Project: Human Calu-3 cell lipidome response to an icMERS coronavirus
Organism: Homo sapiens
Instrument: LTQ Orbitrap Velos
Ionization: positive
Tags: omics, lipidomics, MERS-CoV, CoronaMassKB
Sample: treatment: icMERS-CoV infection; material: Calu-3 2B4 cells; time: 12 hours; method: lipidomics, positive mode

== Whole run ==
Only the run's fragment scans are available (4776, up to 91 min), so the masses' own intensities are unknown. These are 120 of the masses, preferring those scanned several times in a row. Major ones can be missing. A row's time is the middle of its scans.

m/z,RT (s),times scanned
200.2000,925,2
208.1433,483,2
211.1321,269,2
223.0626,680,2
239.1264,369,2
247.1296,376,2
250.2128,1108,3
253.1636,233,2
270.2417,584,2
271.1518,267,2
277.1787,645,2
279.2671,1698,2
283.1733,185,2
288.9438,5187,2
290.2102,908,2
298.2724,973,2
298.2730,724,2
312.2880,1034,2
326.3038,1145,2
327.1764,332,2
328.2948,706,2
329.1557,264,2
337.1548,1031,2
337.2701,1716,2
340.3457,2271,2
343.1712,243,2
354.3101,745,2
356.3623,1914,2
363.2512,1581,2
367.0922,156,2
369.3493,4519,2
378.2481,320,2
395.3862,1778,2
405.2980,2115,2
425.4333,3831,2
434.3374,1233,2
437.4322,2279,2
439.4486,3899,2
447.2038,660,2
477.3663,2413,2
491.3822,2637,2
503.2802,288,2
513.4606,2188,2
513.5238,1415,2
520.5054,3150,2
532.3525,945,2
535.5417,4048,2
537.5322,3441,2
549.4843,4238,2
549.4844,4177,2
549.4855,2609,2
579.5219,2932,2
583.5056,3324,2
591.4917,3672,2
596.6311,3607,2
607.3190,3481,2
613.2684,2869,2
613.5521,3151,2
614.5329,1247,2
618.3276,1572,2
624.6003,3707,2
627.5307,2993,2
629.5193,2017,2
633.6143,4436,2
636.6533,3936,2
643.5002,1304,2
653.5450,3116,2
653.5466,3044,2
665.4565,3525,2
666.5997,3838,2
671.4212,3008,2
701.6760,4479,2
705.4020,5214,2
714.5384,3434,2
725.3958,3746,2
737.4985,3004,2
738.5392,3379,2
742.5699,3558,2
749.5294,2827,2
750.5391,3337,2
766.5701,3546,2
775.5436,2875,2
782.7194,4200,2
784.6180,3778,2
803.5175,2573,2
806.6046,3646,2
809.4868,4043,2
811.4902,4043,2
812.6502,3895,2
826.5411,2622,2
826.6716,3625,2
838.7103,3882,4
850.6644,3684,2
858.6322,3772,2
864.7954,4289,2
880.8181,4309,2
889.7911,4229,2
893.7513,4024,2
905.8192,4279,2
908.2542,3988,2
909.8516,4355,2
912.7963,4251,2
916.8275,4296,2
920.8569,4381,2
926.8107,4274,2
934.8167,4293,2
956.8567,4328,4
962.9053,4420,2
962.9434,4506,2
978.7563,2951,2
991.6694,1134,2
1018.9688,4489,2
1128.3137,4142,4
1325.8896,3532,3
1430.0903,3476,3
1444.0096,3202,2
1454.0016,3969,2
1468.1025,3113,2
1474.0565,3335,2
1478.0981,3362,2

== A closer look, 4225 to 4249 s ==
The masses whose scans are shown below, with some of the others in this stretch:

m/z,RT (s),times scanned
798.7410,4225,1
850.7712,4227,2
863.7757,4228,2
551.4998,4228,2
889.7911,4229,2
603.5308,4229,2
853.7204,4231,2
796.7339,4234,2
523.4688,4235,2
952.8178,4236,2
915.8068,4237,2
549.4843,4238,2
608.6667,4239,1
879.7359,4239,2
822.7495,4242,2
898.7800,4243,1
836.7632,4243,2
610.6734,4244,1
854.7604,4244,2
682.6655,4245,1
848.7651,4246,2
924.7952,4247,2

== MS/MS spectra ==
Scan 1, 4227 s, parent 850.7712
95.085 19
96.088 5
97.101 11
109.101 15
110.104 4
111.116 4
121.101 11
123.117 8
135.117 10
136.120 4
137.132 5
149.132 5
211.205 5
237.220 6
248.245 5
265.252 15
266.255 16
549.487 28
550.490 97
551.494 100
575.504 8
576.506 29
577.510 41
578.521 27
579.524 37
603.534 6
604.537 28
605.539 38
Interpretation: Ion formula probably C53H102NO6+. What was isolated is the M+2 isotope of that ion.

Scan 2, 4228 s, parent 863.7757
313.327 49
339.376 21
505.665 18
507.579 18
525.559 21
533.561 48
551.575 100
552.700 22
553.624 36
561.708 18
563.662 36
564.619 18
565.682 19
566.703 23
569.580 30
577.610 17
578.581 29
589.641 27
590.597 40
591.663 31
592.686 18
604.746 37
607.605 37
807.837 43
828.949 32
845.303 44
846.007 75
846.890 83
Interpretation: Ion formula probably C53H103N2O6+. Another ion of the same compound would help confirm this.

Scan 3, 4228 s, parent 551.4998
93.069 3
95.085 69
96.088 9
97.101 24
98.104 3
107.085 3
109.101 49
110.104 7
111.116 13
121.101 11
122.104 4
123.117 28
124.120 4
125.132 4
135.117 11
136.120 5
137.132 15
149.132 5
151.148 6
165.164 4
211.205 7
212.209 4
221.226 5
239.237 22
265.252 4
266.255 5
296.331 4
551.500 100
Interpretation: Ion formula probably C35H67O4+. This scan alone may not settle the call. (p = 0.90).
Peaks:
- 93.069 C7H9+
- 95.085 C7H11+
- 97.101 C7H13+
- 107.085 C8H11+
- 109.101 C8H13+
- 111.116 C8H15+
- 121.101 C9H13+
- 123.117 C9H15+
- 125.132 C9H17+
- 135.117 C10H15+
- 137.132 C10H17+
- 149.132 C11H17+
- 151.148 C11H19+
- 165.164 C12H21+
- 211.205 C14H27O+
- 221.226 C16H29+
- 239.237 C16H31O+
- 265.252 C18H33O+
- 551.500 C35H67O4+ precursor

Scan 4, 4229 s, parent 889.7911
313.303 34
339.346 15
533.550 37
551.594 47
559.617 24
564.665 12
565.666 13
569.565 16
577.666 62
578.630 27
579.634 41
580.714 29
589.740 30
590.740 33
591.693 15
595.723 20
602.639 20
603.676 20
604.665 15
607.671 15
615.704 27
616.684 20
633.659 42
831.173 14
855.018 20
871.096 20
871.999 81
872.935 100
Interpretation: Ion formula probably C55H105N2O6+. Another ion of the same compound would help confirm this.

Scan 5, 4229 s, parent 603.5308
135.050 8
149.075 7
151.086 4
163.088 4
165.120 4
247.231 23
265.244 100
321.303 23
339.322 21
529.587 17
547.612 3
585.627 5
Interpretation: Composition C39H71O4+; not identified further. This scan alone may not settle the call. Some main peaks are unassigned, so the spectrum may be mixed.

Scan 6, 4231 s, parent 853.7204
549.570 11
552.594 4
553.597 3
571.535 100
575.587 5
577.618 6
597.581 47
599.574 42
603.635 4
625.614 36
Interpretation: Composition C53H98NaO6+; not identified further. This scan alone may not settle the call. (p = 0.92).
Peaks:
- 597.581 C38H77O4+
- 625.614 C40H81O4+

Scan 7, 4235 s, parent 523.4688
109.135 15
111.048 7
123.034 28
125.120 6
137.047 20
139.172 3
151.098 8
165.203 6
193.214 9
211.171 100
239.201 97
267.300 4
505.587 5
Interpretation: Composition C33H63O4+; not identified further. This scan alone may not settle the call.

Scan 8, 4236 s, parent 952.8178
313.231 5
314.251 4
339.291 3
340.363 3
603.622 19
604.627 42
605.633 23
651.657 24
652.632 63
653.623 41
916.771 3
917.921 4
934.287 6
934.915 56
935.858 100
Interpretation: Ion formula probably C61H108NO6+. What was isolated is the M+2 isotope of that ion.

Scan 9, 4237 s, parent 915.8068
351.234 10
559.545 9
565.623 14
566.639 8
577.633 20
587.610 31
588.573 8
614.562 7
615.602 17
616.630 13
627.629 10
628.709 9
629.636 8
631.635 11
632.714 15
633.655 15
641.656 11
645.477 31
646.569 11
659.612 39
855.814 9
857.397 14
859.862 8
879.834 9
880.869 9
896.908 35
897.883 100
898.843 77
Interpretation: Ion formula probably C57H107N2O6+. Another ion of the same compound would help confirm this.

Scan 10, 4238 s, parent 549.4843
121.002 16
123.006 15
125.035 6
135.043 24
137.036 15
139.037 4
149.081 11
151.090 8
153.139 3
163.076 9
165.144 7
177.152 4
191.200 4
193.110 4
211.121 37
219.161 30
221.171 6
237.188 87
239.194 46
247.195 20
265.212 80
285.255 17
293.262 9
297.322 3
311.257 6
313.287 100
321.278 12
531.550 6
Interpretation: Composition C35H65O4+; not identified further. This scan alone may not settle the call. Some main peaks are unassigned, so the spectrum may be mixed.

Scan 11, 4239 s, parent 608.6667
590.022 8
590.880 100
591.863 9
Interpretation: Ion formula probably C41H86NO+.

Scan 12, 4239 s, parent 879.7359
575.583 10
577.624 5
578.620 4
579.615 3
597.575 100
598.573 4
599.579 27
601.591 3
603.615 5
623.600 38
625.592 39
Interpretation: Composition C55H100NaO6+; not identified further. This scan alone may not settle the call.

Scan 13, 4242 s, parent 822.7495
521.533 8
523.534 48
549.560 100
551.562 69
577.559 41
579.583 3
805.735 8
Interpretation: Ion formula probably C51H100NO6+. This scan alone may not settle the call. (p = 0.86).
Peaks:
- 549.560 C37H73O2+

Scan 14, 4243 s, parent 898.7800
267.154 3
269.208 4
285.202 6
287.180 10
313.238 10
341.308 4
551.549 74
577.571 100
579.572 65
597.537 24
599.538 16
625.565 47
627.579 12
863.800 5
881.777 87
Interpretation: Ion formula probably C57H104NO6+. This scan alone may not settle the call. (p = 0.78).
Peaks:
- 287.180 C22H23+
- 313.238 C18H33O4+
- 577.571 C42H73+
- 579.572 C38H75O3+
- 599.538 C40H71O3+

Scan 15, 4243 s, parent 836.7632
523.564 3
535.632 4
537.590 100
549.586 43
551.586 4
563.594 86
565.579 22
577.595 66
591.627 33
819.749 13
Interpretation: Composition C52H102NO6+; not identified further. This scan alone may not settle the call.

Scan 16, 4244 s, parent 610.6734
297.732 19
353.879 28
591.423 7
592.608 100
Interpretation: Reads as inorganic or metal-containing ion. (p = 0.65)

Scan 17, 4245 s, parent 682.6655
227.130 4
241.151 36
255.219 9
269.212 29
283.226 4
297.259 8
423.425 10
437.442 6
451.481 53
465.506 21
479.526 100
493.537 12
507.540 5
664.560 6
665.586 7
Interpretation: Ion formula probably C43H88NO4+. This scan alone may not settle the call.

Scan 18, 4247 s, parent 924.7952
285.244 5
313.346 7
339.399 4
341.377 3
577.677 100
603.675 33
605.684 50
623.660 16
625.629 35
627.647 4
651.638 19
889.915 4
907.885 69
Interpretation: Ion formula probably C59H106NO6+.

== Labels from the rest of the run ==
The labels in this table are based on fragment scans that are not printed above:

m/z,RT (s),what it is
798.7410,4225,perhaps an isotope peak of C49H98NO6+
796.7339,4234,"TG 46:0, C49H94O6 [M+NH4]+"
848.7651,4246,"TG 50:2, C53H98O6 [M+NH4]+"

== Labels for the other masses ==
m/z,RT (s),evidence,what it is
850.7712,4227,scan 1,perhaps an isotope peak of C53H102NO6+
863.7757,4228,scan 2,tentatively C53H103N2O6+
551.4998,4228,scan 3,tentatively C35H67O4+
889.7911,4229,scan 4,tentatively C55H105N2O6+
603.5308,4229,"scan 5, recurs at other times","probably C39H71O4+ (the spectrum may be mixed) (perhaps background, or a peak's tail)"
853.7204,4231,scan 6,probably C53H98NaO6+
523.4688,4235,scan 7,probably C33H63O4+
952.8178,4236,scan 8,perhaps an isotope peak of C61H108NO6+
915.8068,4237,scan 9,tentatively C57H107N2O6+
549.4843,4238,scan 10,probably C35H65O4+ (the spectrum may be mixed)
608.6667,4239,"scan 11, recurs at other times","tentatively C41H86NO+ (perhaps background, or a peak's tail)"
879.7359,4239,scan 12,probably C55H100NaO6+
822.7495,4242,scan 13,tentatively C51H100NO6+
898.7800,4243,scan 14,tentatively C57H104NO6+
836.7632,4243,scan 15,probably C52H102NO6+
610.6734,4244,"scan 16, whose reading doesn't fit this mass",unassigned
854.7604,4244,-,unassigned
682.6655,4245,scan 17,tentatively C43H88NO4+
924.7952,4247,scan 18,tentatively C59H106NO6+